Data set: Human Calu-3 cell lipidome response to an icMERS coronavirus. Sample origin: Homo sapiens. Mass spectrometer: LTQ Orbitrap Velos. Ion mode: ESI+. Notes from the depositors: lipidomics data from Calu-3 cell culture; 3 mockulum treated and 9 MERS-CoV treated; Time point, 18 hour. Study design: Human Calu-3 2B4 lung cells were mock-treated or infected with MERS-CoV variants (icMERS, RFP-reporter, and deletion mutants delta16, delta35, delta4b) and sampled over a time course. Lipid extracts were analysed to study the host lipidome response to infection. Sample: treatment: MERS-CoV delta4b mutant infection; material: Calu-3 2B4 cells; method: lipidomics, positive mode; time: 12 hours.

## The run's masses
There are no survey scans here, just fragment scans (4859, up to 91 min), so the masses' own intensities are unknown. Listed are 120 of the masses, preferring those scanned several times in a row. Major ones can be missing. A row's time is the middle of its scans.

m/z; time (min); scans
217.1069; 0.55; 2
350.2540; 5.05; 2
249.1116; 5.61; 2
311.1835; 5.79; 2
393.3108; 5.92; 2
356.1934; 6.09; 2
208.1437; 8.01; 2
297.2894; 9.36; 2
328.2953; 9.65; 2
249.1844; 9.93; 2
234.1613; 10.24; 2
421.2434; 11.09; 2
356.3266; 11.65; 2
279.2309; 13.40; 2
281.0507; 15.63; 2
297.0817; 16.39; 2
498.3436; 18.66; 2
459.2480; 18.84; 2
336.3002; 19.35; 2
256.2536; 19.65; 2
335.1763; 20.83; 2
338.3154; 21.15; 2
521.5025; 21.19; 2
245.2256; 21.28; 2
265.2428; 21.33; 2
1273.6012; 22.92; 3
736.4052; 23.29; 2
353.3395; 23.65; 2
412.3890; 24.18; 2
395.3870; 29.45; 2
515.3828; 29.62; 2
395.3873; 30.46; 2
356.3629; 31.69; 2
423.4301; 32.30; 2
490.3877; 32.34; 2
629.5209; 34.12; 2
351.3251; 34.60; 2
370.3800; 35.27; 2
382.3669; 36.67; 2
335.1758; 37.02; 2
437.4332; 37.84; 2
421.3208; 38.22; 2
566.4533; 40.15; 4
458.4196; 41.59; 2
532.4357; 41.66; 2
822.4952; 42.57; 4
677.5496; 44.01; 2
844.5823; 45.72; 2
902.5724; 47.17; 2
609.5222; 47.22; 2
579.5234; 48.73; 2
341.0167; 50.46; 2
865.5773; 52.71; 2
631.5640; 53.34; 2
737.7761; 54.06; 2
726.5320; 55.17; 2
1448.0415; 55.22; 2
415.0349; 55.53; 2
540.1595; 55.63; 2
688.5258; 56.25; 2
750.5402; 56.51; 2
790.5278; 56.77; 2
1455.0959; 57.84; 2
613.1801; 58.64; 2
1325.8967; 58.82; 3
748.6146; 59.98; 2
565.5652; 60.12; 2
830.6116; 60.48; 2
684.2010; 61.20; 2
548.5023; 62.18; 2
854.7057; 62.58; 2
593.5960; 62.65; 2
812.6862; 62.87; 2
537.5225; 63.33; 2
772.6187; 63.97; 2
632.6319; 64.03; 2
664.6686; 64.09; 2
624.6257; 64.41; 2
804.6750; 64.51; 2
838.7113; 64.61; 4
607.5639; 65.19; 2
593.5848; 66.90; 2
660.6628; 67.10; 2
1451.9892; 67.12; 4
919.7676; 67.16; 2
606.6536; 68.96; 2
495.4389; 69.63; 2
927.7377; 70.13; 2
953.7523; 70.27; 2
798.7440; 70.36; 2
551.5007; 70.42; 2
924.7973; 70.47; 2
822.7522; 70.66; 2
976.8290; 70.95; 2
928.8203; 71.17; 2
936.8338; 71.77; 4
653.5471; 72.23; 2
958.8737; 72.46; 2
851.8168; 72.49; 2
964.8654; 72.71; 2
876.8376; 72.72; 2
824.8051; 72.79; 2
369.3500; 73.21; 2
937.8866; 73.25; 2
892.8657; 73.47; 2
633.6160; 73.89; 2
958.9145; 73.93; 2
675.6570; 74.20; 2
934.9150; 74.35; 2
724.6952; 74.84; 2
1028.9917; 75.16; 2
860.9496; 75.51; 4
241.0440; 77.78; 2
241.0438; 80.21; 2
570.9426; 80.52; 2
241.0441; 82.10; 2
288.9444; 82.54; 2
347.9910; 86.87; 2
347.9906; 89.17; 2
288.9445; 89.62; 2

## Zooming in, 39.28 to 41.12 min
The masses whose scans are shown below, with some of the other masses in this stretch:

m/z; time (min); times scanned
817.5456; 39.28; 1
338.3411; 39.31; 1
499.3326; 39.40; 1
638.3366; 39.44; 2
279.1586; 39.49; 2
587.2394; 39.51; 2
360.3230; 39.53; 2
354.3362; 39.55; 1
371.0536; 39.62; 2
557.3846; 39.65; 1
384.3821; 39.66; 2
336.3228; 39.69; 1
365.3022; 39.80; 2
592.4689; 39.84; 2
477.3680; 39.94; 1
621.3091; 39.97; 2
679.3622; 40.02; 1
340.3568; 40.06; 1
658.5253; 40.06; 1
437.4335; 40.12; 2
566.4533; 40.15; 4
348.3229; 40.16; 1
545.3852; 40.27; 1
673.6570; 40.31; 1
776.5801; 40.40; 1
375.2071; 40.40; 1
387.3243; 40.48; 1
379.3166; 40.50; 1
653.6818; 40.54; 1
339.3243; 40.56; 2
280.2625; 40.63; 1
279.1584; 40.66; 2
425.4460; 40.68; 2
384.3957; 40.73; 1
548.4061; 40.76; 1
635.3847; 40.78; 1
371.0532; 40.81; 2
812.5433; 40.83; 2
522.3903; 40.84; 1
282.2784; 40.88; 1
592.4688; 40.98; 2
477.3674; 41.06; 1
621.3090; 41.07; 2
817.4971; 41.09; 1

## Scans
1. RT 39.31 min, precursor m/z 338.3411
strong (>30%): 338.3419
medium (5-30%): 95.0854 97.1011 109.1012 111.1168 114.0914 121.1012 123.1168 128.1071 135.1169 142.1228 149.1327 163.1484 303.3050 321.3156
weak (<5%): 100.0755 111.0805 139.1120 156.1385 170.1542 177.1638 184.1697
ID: Lipid FA 22:1 amide (C22H43NO, [M+H]+), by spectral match. Double-bond position and branching are not determined.
Peak formulas, by exact mass:
338.3419 C22H44NO+ (precursor)
321.3156 C22H41O+ (loss of NH3)
303.3050 C22H39+ (loss of H2O + NH3)
184.1697 C11H22NO+
177.1638 C13H21+
170.1542 C10H20NO+
163.1484 C12H19+
156.1385 C9H18NO+
149.1327 C11H17+
142.1228 C8H16NO+
139.1120 C9H15O+
135.1169 C10H15+
128.1071 C7H14NO+
123.1168 C9H15+
121.1012 C9H13+
114.0914 C6H12NO+
111.1168 C8H15+
109.1012 C8H13+
97.1011 C7H13+

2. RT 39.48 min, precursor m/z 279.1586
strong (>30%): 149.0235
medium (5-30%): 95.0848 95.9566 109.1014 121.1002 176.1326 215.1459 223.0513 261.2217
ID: Likely formula C16H22O4 ([M+H]+, ion C16H23O4+). (p = 0.91). Class: Benzene and substituted derivatives.
Peak formulas, by exact mass:
149.0235 C8H5O3+
109.1014 C8H13+
95.0848 C7H11+

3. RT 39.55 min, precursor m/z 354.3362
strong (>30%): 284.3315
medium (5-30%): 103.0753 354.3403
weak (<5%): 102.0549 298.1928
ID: Likely formula C22H43NO2 ([M+H]+, ion C22H44NO2+). (p = 0.73).
Peak formulas, by exact mass:
354.3403 C22H44NO2+ (precursor)
284.3315 C19H42N+ (loss of C3H2O2)
103.0753 C5H11O2+

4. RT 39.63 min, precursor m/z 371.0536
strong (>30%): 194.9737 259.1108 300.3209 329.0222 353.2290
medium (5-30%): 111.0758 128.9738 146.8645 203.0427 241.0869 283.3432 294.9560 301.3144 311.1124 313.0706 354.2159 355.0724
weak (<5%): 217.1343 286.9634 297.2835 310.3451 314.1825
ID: Reads as metal adduct ion. A better scan would help confirm this. (p = 0.76)

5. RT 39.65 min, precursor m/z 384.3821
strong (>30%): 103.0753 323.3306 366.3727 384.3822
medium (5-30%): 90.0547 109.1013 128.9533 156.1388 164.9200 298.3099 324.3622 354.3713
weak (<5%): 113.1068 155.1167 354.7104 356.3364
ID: Likely formula C24H49NO2 ([M+H]+, ion C24H50NO2+). (p = 0.85).
Peak formulas, by exact mass:
384.3822 C24H50NO2+ (precursor)
366.3727 C24H48NO+ (loss of H2O)
324.3622 C22H46N+ (loss of C2H4O2)
323.3306 C22H43O+ (loss of C2H7NO)
298.3099 C19H40NO+ (loss of C5H10O)
156.1388 C9H18NO+
109.1013 C8H13+
103.0753 C5H11O2+
90.0547 C3H8NO2+

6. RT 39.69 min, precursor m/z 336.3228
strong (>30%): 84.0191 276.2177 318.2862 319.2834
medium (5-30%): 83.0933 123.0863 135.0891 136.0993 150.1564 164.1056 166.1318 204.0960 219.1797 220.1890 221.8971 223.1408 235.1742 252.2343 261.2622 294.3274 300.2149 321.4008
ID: The ion is C20H43NNaO+. Another ion of the same compound would help confirm this. Much of the strong signal is not assigned to this ion.

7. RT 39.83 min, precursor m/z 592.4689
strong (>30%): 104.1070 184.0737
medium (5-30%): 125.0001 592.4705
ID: Lipid LPC O-24:1 (C32H66NO6P, [M+H]+); chains and positions are not fixed. (p = 0.94).
Peak formulas, by exact mass:
592.4705 C32H67NO6P+ (precursor)
184.0737 C5H15NO4P+
125.0001 C2H6O4P+
104.1070 C5H14NO+

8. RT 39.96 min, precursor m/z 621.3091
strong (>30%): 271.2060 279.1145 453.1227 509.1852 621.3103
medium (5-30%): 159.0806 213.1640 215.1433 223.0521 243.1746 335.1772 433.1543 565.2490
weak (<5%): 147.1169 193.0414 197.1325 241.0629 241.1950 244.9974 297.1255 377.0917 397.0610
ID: Likely formula C33H50O7P2 ([M+H]+, ion C33H51O7P2+). (p = 0.96).
Peak formulas, by exact mass:
621.3103 C33H51O7P2+ (precursor)
565.2490 C29H43O7P2+ (loss of C4H8)
509.1852 C25H35O7P2+
453.1227 C21H27O7P2+
433.1543 C19H31O7P2+
397.0610 C17H19O7P2+
377.0917 C15H23O7P2+
335.1772 C19H28O3P+
297.1255 C15H22O4P+
279.1145 C15H20O3P+
271.2060 C19H27O+
243.1746 C17H23O+
241.1950 C18H25+
223.0521 C11H12O3P+
215.1433 C15H19O+
213.1640 C16H21+
159.0806 C11H11O+
147.1169 C11H15+

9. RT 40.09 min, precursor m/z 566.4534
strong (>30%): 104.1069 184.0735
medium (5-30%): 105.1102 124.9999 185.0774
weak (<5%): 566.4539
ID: The ion is C30H65NO6P+. (p = 1.00).
Peak formulas, by exact mass:
566.4539 C30H65NO6P+ (precursor)
184.0735 C5H15NO4P+
124.9999 C2H6O4P+
104.1069 C5H14NO+

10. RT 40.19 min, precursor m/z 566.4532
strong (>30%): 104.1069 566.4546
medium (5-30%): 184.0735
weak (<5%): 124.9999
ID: The ion is C30H65NO6P+. (p = 1.00).
Peak formulas, by exact mass:
566.4546 C30H65NO6P+ (precursor)
184.0735 C5H15NO4P+
104.1069 C5H14NO+

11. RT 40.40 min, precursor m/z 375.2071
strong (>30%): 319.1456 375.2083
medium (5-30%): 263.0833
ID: Best ion formula, uncertain: C22H32O3P+. (p = 0.64).
Structure candidates for C22H31O3P [M+H]+, most likely first:
bis(2-tert-butyl-4-methylphenyl) hydrogen phosphite, Cc1ccc(OP(O)Oc2ccc(C)cc2C(C)(C)C)c(C(C)(C)C)c1 (7%)
bis(4-tert-butyl-2-methylphenyl) hydrogen phosphite, Cc1cc(C(C)(C)C)ccc1OP(O)Oc1ccc(C(C)(C)C)cc1C (5%)
not listed (88%)
Peak formulas, by exact mass:
375.2083 C22H32O3P+ (precursor)
319.1456 C18H24O3P+ (loss of C4H8)
263.0833 C14H16O3P+

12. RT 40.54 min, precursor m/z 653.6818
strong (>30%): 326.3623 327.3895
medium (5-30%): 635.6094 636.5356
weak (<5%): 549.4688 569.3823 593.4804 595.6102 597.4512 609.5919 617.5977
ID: Best ion formula, uncertain: C42H87N2O2+. The selected precursor is its M+2 isotope peak.

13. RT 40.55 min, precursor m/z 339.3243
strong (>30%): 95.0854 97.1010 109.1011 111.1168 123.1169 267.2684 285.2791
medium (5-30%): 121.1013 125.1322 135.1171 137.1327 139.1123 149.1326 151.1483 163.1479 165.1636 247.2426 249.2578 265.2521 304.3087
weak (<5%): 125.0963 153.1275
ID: The ion is C22H43O2+. (p = 0.98).
Peak formulas, by exact mass:
285.2791 C18H37O2+ (loss of C4H6)
267.2684 C18H35O+ (loss of C4H8O)
265.2521 C18H33O+ (loss of C4H10O)
249.2578 C18H33+ (loss of C4H10O2)
165.1636 C12H21+
163.1479 C12H19+
153.1275 C10H17O+
151.1483 C11H19+
149.1326 C11H17+
139.1123 C9H15O+
137.1327 C10H17+
135.1171 C10H15+
125.1322 C9H17+
125.0963 C8H13O+
123.1169 C9H15+
121.1013 C9H13+
111.1168 C8H15+
109.1011 C8H13+
97.1010 C7H13+
95.0854 C7H11+

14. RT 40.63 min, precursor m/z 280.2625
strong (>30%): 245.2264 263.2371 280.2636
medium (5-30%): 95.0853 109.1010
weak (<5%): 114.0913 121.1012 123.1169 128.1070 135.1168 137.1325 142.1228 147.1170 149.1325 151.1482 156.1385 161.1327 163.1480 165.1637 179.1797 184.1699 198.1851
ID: The ion is C18H34NO+. (p = 1.00). Class: Fatty Acyls.
Peak formulas, by exact mass:
280.2636 C18H34NO+ (precursor)
263.2371 C18H31O+ (loss of NH3)
245.2264 C18H29+ (loss of H2O + NH3)
198.1851 C12H24NO+ (loss of C6H10)
184.1699 C11H22NO+ (loss of C7H12)
179.1797 C13H23+
165.1637 C12H21+
163.1480 C12H19+
156.1385 C9H18NO+
151.1482 C11H19+
149.1325 C11H17+
147.1170 C11H15+
142.1228 C8H16NO+
137.1325 C10H17+
135.1168 C10H15+
128.1070 C7H14NO+
123.1169 C9H15+
121.1012 C9H13+
114.0913 C6H12NO+
109.1010 C8H13+
95.0853 C7H11+

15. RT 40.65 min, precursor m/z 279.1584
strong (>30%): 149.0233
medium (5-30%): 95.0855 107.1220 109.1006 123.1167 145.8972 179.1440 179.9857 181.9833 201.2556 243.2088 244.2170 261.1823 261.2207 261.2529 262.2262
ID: Likely formula C16H22O4 ([M+H]+, ion C16H23O4+). A better scan would help confirm this. (p = 0.89).
Structure candidates for C16H22O4 [M+H]+, most likely first:
Dibutyl phthalate, CCCCOC(=O)c1ccccc1C(=O)OCCCC (27%)
Octyl hydrogen phthalate, CCCCCCCCOC(=O)c1ccccc1C(=O)O (4%)
Diisobutyl phthalate, CC(C)COC(=O)c1ccccc1C(=O)OCC(C)C (3%)
not listed (66%)
Peak formulas, by exact mass:
179.1440 C12H19O+
149.0233 C8H5O3+
123.1167 C9H15+
109.1006 C8H13+
95.0855 C7H11+

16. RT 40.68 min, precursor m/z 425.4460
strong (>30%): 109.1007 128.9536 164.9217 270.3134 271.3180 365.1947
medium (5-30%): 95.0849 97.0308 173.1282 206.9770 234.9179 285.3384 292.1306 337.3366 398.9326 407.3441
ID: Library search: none. No confident formula. Fragments with one fitting formula: 109.1007 C8H13+, 95.0849 C7H11+.

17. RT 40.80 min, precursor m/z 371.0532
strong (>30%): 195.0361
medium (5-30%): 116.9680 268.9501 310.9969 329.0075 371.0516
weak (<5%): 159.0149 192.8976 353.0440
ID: Reads as metal adduct ion. (p = 0.78)

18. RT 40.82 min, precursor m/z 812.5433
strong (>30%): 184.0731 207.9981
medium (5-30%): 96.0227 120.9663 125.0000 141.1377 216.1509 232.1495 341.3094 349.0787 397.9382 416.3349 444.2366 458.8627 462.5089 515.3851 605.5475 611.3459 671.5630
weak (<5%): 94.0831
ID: Likely the lipid PS 38:4 (C44H78NO10P, [M+H]+). (p = 0.79).
Peak formulas, by exact mass:
671.5630 C43H75O5+
515.3851 C29H56O5P+
184.0731 C5H15NO4P+
125.0000 C2H6O4P+

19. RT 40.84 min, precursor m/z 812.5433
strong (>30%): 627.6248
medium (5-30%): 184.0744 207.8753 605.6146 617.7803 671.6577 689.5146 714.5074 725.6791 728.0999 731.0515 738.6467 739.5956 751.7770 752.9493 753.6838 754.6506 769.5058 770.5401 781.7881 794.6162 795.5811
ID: Best ion formula, uncertain: C44H79NO10P+. A better scan would help confirm this. Much of the strong signal is not assigned to this ion.

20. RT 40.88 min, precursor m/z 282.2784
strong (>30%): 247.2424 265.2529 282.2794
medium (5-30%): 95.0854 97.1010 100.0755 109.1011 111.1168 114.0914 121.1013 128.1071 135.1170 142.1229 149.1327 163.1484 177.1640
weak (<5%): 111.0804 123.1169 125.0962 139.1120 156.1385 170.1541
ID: [M+H]+ of FA 18:1 amide, C18H35NO; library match, given at the level the spectrum supports.
Peak formulas, by exact mass:
282.2794 C18H36NO+ (precursor)
265.2529 C18H33O+ (loss of NH3)
247.2424 C18H31+ (loss of H2O + NH3)
170.1541 C10H20NO+
156.1385 C9H18NO+
149.1327 C11H17+
142.1229 C8H16NO+
139.1120 C9H15O+
135.1170 C10H15+
128.1071 C7H14NO+
125.0962 C8H13O+
123.1169 C9H15+
121.1013 C9H13+
114.0914 C6H12NO+
111.1168 C8H15+
111.0804 C7H11O+
109.1011 C8H13+
100.0755 C5H10NO+
97.1010 C7H13+
95.0854 C7H11+

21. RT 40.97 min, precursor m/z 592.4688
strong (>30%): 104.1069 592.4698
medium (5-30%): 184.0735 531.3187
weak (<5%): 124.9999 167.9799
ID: Lipid LPC O-24:1 (C32H66NO6P, [M+H]+); chains and positions are not fixed. (p = 0.93).
Peak formulas, by exact mass:
592.4698 C32H67NO6P+ (precursor)
184.0735 C5H15NO4P+
104.1069 C5H14NO+

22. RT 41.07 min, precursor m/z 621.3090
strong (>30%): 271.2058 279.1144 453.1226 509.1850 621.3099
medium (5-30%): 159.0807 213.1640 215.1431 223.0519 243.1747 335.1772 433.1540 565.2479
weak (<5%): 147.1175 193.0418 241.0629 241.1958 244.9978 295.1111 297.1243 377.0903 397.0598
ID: Likely formula C33H50O7P2 ([M+H]+, ion C33H51O7P2+). (p = 0.96).
Peak formulas, by exact mass:
621.3099 C33H51O7P2+ (precursor)
565.2479 C29H43O7P2+ (loss of C4H8)
509.1850 C25H35O7P2+
453.1226 C21H27O7P2+
433.1540 C19H31O7P2+
397.0598 C17H19O7P2+
377.0903 C15H23O7P2+
335.1772 C19H28O3P+
297.1243 C15H22O4P+
279.1144 C15H20O3P+
271.2058 C19H27O+
243.1747 C17H23O+
241.1958 C18H25+
241.0629 C11H14O4P+
223.0519 C11H12O3P+
215.1431 C15H19O+
213.1640 C16H21+
159.0807 C11H11O+

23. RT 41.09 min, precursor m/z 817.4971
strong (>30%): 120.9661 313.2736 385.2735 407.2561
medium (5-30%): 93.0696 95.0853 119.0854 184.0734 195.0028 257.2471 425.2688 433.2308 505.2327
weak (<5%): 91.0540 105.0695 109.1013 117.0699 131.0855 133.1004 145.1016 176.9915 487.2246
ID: Best ion formula, uncertain: C44H75NaO10P+.
Peak formulas, by exact mass:
505.2327 C25H39NaO7P+
487.2246 C25H37NaO6P+
425.2688 C27H37O4+
385.2735 C25H37O3+
313.2736 C19H37O3+
257.2471 C16H33O2+
195.0028 C3H9NaO6P+
176.9915 C3H7NaO5P+
131.0855 C10H11+
119.0854 C9H11+
95.0853 C7H11+
93.0696 C7H9+
91.0540 C7H7+

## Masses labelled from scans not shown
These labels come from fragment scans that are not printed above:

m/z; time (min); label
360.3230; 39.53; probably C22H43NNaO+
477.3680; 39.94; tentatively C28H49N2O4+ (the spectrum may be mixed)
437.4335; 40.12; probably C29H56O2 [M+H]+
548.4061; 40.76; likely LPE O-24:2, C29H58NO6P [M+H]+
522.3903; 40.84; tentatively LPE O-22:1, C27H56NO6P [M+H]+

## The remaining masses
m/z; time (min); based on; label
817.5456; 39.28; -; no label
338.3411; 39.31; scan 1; putatively FA 22:1 amide, C22H43NO [M+H]+, usually a lab contaminant
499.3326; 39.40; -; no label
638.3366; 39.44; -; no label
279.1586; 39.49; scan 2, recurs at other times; probably C16H22O4 [M+H]+ (perhaps background, or a peak's tail)
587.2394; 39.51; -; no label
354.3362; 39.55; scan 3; probably C22H43NO2 [M+H]+
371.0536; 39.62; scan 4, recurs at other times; probably a metal adduct ion (perhaps background, or a peak's tail)
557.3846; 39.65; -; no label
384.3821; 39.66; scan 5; probably C24H49NO2 [M+H]+
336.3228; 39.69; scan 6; probably C20H43NNaO+ (the spectrum may be mixed)
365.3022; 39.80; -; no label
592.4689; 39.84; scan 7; LPC O-24:1, C32H66NO6P [M+H]+
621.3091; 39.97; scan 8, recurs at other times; probably C33H50O7P2 [M+H]+ (perhaps background, or a peak's tail)
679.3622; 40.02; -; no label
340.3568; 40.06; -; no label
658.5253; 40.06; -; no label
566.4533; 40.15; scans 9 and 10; C30H65NO6P+
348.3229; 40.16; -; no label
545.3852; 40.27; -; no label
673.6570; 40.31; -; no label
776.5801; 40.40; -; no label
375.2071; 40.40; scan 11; tentatively C22H32O3P+
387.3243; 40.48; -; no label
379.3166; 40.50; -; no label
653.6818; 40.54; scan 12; perhaps an isotope peak of C42H87N2O2+
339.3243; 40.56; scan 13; C22H43O2+
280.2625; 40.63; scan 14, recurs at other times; C18H34NO+ (perhaps background, or a peak's tail)
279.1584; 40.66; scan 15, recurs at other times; probably C16H22O4 [M+H]+ (perhaps background, or a peak's tail)
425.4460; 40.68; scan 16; no label
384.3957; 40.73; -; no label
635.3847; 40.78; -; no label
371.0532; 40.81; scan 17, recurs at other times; probably a metal adduct ion (perhaps background, or a peak's tail)
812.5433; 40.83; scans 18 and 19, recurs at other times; likely PS 38:4, C44H78NO10P [M+H]+ (perhaps background, or a peak's tail)
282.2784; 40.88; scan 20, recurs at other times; putatively FA 18:1 amide, C18H35NO [M+H]+, usually a lab contaminant (perhaps background, or a peak's tail)
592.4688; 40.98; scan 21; LPC O-24:1, C32H66NO6P [M+H]+
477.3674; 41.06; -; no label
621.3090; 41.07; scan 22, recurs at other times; probably C33H50O7P2 [M+H]+ (perhaps background, or a peak's tail)
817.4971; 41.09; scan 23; tentatively C44H75NaO10P+